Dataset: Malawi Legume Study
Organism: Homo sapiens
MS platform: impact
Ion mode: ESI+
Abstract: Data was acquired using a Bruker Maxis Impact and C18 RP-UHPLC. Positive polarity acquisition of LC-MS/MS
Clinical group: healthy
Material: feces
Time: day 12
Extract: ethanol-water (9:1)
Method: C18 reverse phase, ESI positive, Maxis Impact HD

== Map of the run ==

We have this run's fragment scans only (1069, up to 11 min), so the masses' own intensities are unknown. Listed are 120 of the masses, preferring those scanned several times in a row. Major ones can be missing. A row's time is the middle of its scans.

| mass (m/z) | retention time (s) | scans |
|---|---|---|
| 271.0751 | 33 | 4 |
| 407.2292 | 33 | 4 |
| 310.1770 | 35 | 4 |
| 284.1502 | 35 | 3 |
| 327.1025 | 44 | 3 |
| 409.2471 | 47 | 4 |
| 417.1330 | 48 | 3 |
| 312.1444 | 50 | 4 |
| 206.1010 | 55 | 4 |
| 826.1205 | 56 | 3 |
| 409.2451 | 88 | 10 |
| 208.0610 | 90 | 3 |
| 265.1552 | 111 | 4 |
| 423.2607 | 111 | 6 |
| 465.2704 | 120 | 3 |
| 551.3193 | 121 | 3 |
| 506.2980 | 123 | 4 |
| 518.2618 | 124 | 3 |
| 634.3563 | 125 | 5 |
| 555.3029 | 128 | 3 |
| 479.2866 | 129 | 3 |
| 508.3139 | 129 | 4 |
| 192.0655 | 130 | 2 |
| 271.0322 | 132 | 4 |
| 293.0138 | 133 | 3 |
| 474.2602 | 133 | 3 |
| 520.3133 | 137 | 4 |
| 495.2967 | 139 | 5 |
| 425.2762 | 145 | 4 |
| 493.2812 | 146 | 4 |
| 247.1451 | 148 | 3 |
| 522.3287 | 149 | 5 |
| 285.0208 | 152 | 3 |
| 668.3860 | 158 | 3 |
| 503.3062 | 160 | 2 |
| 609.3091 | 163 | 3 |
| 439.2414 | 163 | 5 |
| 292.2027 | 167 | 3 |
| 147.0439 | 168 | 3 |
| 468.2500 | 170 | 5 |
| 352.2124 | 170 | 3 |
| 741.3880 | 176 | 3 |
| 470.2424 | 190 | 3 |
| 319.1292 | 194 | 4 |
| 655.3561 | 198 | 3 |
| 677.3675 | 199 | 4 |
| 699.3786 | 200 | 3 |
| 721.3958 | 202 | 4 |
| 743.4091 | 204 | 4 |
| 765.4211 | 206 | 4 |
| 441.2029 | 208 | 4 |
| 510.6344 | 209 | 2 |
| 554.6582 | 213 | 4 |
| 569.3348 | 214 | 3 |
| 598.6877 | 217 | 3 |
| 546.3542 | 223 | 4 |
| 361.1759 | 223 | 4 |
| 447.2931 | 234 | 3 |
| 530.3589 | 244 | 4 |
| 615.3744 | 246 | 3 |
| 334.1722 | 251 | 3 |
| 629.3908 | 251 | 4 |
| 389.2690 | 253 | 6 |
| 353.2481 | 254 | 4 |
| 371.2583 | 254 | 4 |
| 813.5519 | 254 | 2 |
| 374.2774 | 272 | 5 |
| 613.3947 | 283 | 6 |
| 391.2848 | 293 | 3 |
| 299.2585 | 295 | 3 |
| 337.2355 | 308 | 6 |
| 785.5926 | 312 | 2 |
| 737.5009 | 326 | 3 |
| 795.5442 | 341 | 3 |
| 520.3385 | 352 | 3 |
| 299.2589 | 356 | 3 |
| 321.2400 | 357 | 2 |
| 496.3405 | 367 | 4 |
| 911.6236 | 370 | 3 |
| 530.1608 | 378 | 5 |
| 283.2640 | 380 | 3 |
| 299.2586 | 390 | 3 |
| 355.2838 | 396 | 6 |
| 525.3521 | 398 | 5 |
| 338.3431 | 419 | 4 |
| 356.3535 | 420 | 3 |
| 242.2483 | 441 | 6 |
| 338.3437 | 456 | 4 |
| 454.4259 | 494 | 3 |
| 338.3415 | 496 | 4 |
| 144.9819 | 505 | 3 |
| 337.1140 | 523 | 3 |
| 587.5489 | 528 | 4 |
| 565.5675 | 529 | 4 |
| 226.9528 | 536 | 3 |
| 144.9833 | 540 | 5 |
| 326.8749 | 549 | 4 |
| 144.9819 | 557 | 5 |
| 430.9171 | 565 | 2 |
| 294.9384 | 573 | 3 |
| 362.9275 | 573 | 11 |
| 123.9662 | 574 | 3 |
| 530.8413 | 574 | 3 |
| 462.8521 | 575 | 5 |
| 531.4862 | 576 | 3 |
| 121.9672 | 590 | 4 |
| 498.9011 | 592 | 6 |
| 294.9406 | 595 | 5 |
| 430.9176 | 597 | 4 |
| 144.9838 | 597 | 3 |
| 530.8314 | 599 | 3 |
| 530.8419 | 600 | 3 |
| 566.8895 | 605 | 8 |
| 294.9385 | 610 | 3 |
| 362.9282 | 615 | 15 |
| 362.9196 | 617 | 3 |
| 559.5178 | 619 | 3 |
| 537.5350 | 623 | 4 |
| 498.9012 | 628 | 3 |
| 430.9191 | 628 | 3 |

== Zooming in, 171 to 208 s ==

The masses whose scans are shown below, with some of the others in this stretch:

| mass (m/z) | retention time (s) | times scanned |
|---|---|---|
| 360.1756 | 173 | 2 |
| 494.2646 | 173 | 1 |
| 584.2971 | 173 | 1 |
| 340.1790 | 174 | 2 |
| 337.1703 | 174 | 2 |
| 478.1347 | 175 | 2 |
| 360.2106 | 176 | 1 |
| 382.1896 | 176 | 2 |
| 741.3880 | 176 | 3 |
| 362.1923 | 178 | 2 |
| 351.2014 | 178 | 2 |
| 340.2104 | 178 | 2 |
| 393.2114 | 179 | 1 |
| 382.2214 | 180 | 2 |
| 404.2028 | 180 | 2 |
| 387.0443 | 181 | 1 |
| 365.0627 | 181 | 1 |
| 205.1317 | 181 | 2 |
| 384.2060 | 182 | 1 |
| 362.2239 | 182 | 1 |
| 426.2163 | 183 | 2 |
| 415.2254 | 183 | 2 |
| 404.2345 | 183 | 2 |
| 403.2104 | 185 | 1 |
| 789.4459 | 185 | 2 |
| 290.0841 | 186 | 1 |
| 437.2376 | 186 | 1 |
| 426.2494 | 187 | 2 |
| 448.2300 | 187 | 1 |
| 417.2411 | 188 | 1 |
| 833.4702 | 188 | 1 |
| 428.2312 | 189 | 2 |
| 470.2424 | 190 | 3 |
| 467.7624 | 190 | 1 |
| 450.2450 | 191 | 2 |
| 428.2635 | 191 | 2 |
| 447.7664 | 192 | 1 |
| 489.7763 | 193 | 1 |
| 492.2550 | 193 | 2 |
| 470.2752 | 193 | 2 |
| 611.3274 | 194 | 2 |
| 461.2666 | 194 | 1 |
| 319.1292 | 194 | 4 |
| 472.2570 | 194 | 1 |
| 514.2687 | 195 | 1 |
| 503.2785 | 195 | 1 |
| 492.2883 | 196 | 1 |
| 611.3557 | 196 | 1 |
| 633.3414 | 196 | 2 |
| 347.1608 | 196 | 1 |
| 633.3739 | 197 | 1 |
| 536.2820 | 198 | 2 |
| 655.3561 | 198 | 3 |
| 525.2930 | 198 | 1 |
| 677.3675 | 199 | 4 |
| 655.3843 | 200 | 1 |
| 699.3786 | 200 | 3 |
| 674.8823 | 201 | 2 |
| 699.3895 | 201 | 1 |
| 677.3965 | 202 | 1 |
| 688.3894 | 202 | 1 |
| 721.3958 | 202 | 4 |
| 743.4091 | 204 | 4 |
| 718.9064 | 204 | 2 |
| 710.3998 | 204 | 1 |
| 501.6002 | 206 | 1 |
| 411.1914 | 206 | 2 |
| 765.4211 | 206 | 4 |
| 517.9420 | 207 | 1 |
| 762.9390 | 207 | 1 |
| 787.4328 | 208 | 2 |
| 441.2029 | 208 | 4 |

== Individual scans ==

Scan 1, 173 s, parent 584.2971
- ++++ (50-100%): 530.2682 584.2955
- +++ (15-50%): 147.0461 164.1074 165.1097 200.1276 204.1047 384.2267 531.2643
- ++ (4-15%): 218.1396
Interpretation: Precursor loses 3 H2O to 530.2682.

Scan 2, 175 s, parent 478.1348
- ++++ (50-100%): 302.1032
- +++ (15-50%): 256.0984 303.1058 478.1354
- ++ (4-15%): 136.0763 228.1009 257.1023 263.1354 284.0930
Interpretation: Fragment formulas: 302.1032 C16H16NO5+, 284.0930 C16H14NO4+, 256.0984 C15H14NO3+, 228.1009 C14H14NO2+, 136.0763 C8H10NO+. Composition C22H24NO11+; not identified further.

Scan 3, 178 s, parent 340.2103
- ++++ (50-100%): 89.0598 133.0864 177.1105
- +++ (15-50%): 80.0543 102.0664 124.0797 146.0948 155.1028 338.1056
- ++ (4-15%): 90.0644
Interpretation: By mass alone: 89.0598 C4H9O2+. Possible markers: 89.0598 (polyethylene glycol unit).

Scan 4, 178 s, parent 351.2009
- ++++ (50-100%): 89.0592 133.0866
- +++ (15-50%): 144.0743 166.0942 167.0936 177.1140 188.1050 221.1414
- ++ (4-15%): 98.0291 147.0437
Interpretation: By mass alone: 133.0866 C6H13O3+, 89.0592 C4H9O2+. Possible markers: 133.0866 (polyethylene glycol unit), 89.0592 (polyethylene glycol unit).

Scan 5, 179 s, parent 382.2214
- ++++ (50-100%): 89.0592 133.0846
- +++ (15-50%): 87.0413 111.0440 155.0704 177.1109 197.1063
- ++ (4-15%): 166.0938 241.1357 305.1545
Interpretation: Ion formula probably C20H32NO6+. A better scan would help confirm this.

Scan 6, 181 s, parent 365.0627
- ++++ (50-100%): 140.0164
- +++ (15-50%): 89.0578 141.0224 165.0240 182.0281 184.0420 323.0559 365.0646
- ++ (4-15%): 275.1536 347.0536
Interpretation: Precursor loses H2O to 347.0536. C16H17N2O4S2+; most likely C16H16N2O4S2 as [M+H]+. No structure assigned. Likely class: Benzene and substituted derivatives.

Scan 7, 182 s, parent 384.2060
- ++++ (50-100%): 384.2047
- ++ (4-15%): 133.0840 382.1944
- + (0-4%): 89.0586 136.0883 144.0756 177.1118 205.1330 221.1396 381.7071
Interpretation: By mass alone: 144.0756 C5H10N3O2+, 89.0586 C4H9O2+. Possible markers: 89.0586 (polyethylene glycol unit).

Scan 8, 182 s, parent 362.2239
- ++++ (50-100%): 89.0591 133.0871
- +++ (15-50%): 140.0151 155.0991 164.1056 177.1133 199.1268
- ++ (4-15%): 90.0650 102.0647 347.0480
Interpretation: By mass alone: 89.0591 C4H9O2+. Possible markers: 89.0591 (polyethylene glycol unit).

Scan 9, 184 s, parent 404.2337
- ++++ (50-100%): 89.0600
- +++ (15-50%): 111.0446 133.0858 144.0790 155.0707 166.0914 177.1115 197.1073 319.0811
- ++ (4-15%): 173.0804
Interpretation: By mass alone: 89.0600 C4H9O2+. Possible markers: 89.0600 (polyethylene glycol unit).

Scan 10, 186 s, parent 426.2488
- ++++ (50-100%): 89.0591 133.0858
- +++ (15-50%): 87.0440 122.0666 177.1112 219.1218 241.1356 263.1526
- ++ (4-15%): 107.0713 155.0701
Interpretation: By mass alone: 89.0591 C4H9O2+, 87.0440 C4H7O2+. Possible markers: 89.0591 (polyethylene glycol unit).

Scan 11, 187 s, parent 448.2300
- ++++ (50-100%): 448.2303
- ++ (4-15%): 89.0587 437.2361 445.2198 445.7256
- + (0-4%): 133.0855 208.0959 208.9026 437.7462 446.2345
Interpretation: By mass alone: 89.0587 C4H9O2+. Possible markers: 89.0587 (polyethylene glycol unit).

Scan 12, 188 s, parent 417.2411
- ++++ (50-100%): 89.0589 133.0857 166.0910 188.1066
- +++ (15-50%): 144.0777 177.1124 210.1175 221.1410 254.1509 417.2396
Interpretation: By mass alone: 89.0589 C4H9O2+. Possible markers: 89.0589 (polyethylene glycol unit).

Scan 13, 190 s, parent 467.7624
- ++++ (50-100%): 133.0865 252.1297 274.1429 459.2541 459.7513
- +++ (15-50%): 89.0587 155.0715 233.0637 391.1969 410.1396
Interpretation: By mass alone: 89.0587 C4H9O2+. Possible markers: 89.0587 (polyethylene glycol unit).

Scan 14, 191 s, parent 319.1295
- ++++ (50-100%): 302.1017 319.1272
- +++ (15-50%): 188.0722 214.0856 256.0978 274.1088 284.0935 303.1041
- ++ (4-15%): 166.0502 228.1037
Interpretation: Fragment formulas: 302.1017 C16H16NO5+, 284.0935 C16H14NO4+, 274.1088 C15H16NO4+, 256.0978 C15H14NO3+, 214.0856 C13H12NO2+, 188.0722 C11H10NO2+. Composition C16H19N2O5+; not identified further.

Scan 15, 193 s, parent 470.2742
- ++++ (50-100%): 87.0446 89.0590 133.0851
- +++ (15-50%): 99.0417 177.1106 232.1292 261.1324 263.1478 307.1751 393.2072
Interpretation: By mass alone: 89.0590 C4H9O2+, 87.0446 C4H7O2+. Possible markers: 89.0590 (polyethylene glycol unit).

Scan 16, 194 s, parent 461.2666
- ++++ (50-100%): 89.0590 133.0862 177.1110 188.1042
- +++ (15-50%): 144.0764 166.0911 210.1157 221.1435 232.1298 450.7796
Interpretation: By mass alone: 89.0590 C4H9O2+. Possible markers: 89.0590 (polyethylene glycol unit).

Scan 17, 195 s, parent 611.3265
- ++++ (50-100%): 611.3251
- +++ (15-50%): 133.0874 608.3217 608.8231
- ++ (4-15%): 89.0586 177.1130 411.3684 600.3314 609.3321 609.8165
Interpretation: By mass alone: 89.0586 C4H9O2+. Possible markers: 89.0586 (polyethylene glycol unit).

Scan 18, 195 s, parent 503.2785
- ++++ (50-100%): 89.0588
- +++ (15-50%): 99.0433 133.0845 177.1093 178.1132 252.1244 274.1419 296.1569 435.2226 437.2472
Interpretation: By mass alone: 89.0588 C4H9O2+. Possible markers: 89.0588 (polyethylene glycol unit).

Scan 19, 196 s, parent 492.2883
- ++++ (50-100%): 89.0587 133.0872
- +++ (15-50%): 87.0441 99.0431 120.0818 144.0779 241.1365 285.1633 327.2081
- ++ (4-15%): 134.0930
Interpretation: By mass alone: 120.0818 C8H10N+, 89.0587 C4H9O2+, 87.0441 C4H7O2+. Possible markers: 120.0818 (phenylalanine immonium), 89.0587 (polyethylene glycol unit).

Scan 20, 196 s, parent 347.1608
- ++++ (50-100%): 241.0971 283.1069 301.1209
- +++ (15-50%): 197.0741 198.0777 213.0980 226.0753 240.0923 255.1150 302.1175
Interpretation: Ion formula probably C18H23N2O5+.

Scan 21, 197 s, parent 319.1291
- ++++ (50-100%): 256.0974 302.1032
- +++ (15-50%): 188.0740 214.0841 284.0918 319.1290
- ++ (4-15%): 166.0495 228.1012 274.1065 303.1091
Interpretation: Assigned product ions: 302.1032 C16H16NO5+, 284.0918 C16H14NO4+, 256.0974 C15H14NO3+, 228.1012 C14H14NO2+. Composition C16H19N2O5+; not identified further.

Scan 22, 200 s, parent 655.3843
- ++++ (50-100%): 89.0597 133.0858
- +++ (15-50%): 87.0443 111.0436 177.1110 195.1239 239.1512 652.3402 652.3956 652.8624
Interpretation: By mass alone: 89.0597 C4H9O2+, 87.0443 C4H7O2+. Possible markers: 89.0597 (polyethylene glycol unit).

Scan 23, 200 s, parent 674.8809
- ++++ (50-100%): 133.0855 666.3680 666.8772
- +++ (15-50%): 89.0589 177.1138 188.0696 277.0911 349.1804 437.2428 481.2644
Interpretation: By mass alone: 89.0589 C4H9O2+. Possible markers: 89.0589 (polyethylene glycol unit).

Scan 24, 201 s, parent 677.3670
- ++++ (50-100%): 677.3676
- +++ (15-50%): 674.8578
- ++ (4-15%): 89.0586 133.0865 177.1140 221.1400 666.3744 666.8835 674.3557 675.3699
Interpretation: By mass alone: 89.0586 C4H9O2+. Possible markers: 89.0586 (polyethylene glycol unit).

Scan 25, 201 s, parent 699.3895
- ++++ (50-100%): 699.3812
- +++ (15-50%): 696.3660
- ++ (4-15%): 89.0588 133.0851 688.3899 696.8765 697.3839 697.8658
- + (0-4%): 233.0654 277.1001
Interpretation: By mass alone: 89.0588 C4H9O2+. Possible markers: 89.0588 (polyethylene glycol unit).

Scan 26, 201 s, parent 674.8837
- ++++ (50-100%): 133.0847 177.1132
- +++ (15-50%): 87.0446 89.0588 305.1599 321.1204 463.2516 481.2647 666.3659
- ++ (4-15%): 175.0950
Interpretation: By mass alone: 89.0588 C4H9O2+, 87.0446 C4H7O2+. Possible markers: 89.0588 (polyethylene glycol unit).

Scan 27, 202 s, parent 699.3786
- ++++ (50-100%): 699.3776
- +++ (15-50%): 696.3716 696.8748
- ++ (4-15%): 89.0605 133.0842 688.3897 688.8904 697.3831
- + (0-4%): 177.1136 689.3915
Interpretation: By mass alone: 89.0605 C4H9O2+. Possible markers: 89.0605 (polyethylene glycol unit).

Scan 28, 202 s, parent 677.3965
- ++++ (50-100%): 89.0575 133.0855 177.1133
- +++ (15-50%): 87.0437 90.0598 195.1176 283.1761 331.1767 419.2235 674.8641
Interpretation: Assigned ions: 195.1176 C15H15+, 177.1133 C8H17O4+, 133.0855 C6H13O3+, 87.0437 C4H7O2+. Ion formula probably C30H61O16+.

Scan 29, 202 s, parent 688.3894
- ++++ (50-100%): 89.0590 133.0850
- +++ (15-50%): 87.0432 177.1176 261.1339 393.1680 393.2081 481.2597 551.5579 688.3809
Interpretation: By mass alone: 89.0590 C4H9O2+, 87.0432 C4H7O2+. Possible markers: 89.0590 (polyethylene glycol unit).

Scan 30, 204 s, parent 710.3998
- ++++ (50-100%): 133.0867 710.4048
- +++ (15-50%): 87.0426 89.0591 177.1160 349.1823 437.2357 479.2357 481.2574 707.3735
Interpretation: By mass alone: 133.0867 C6H13O3+, 89.0591 C4H9O2+. Possible markers: 133.0867 (polyethylene glycol unit), 89.0591 (polyethylene glycol unit).

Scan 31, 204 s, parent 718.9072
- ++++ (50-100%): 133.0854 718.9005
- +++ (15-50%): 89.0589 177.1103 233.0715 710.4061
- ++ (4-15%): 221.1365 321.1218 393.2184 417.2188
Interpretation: By mass alone: 89.0589 C4H9O2+. Possible markers: 89.0589 (polyethylene glycol unit).

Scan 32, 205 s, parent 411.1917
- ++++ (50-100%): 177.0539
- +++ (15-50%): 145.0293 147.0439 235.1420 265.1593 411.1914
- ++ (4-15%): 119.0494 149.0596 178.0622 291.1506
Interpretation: Likely COc1cc(C=CC(=O)NCCCCNC(=O)C=Cc2ccc(O)cc2)ccc1O (C23H26N2O5, [M+H]+). Likely class: Cinnamic acids and derivatives.
Possible structures for C23H26N2O5 [M+H]+ (probability): COc1cc(C=CC(=O)NCCCCNC(=O)C=Cc2ccc(O)cc2)ccc1O 0.71 | Coumaroyl feruloylputrescine, COc1cc(C=CC(=O)N(CCCCN)C(=O)C=Cc2ccc(O)cc2)ccc1O 0.04 | other 0.25

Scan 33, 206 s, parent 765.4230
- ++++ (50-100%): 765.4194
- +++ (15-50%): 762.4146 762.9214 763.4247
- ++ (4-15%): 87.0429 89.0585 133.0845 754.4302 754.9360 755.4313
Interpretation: By mass alone: 89.0585 C4H9O2+, 87.0429 C4H7O2+. Possible markers: 89.0585 (polyethylene glycol unit).

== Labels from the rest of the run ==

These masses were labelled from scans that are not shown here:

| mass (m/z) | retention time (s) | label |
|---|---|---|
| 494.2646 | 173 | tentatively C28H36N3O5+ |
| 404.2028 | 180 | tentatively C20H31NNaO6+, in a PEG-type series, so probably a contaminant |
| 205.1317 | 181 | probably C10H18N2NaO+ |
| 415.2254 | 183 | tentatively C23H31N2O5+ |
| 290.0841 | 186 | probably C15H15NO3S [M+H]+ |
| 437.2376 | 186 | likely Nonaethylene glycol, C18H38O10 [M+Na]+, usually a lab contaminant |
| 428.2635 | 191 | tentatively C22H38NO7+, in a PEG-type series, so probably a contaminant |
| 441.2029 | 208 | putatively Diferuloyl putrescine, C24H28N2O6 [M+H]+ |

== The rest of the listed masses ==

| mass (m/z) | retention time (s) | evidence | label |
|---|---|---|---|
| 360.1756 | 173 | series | likely a PEG-type polymer or detergent, one of a series 44.026 Da apart in neutral mass |
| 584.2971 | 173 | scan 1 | unknown |
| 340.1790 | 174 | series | likely a PEG-type polymer or detergent, one of a series 44.026 Da apart in neutral mass |
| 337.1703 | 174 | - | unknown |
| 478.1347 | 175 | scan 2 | C22H24NO11+ |
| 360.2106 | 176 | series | likely a PEG-type polymer or detergent, one of a series 44.026 Da apart in neutral mass |
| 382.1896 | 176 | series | likely a PEG-type polymer or detergent, one of a series 44.026 Da apart in neutral mass |
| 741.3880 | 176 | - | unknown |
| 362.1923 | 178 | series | likely a PEG-type polymer or detergent, one of a series 44.026 Da apart in neutral mass |
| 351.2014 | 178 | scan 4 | unknown |
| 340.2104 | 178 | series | likely a PEG-type polymer or detergent, one of a series 44.026 Da apart in neutral mass |
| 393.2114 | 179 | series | likely a PEG-type polymer or detergent, one of a series 44.026 Da apart in neutral mass |
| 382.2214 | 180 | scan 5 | tentatively C20H32NO6+, in a PEG-type series, so probably a contaminant |
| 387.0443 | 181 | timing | probably [M+Na]+ of the molecule that gives 365.0627 (C16H16N2O4S2) |
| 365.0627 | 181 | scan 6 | probably C16H16N2O4S2 [M+H]+ |
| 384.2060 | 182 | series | likely a PEG-type polymer or detergent, one of a series 44.026 Da apart in neutral mass |
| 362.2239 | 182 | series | likely a PEG-type polymer or detergent, one of a series 44.026 Da apart in neutral mass |
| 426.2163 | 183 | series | likely a PEG-type polymer or detergent, one of a series 44.026 Da apart in neutral mass |
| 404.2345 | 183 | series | likely a PEG-type polymer or detergent, one of a series 44.026 Da apart in neutral mass |
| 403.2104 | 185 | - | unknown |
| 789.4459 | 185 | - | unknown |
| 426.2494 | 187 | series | likely a PEG-type polymer or detergent, one of a series 44.026 Da apart in neutral mass |
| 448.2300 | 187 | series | likely a PEG-type polymer or detergent, one of a series 44.026 Da apart in neutral mass |
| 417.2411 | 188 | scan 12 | unknown |
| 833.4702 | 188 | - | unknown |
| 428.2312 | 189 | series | likely a PEG-type polymer or detergent, one of a series 44.026 Da apart in neutral mass |
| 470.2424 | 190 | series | likely a PEG-type polymer or detergent, one of a series 44.026 Da apart in neutral mass |
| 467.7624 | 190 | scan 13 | unknown |
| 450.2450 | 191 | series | likely a PEG-type polymer or detergent, one of a series 44.026 Da apart in neutral mass |
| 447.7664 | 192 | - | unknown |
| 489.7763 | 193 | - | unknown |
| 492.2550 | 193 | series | likely a PEG-type polymer or detergent, one of a series 44.026 Da apart in neutral mass |
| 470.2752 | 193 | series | likely a PEG-type polymer or detergent, one of a series 44.026 Da apart in neutral mass |
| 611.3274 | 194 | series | likely a PEG-type polymer or detergent, one of a series 44.026 Da apart in neutral mass |
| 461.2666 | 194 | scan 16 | unknown |
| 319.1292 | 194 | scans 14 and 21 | C16H19N2O5+ |
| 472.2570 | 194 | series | likely a PEG-type polymer or detergent, one of a series 44.026 Da apart in neutral mass |
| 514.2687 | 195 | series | likely a PEG-type polymer or detergent, one of a series 44.026 Da apart in neutral mass |
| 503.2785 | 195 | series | likely a PEG-type polymer or detergent, one of a series 44.026 Da apart in neutral mass |
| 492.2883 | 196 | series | likely a PEG-type polymer or detergent, one of a series 44.026 Da apart in neutral mass |
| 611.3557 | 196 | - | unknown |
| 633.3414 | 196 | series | likely a PEG-type polymer or detergent, one of a series 44.026 Da apart in neutral mass |
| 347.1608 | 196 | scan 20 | tentatively C18H23N2O5+ |
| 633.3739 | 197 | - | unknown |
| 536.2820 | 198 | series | likely a PEG-type polymer or detergent, one of a series 44.026 Da apart in neutral mass |
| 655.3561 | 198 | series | likely a PEG-type polymer or detergent, one of a series 44.026 Da apart in neutral mass |
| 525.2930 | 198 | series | likely a PEG-type polymer or detergent, one of a series 44.026 Da apart in neutral mass |
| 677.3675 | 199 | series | likely a PEG-type polymer or detergent, one of a series 44.026 Da apart in neutral mass |
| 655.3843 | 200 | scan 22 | unknown |
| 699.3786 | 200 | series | likely a PEG-type polymer or detergent, one of a series 44.026 Da apart in neutral mass |
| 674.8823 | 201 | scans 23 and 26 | unknown |
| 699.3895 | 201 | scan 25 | unknown |
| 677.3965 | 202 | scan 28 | tentatively C30H61O16+ |
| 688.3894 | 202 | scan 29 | unknown |
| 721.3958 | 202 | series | likely a PEG-type polymer or detergent, one of a series 44.026 Da apart in neutral mass |
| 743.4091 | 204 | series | likely a PEG-type polymer or detergent, one of a series 44.026 Da apart in neutral mass |
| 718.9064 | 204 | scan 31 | unknown |
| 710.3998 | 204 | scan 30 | unknown |
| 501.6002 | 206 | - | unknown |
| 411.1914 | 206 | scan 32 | likely COc1cc(C=CC(=O)NCCCCNC(=O)C=Cc2ccc(O)cc2)ccc1O, C23H26N2O5 [M+H]+ |
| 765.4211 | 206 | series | likely a PEG-type polymer or detergent, one of a series 44.026 Da apart in neutral mass |
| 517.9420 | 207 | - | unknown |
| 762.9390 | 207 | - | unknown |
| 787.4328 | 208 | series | likely a PEG-type polymer or detergent, one of a series 44.026 Da apart in neutral mass |

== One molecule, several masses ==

- At 181 s, 2 masses probably come from one molecule, C16H16N2O4S2: 365.0627 [M+H]+ and 387.0443 [M+Na]+.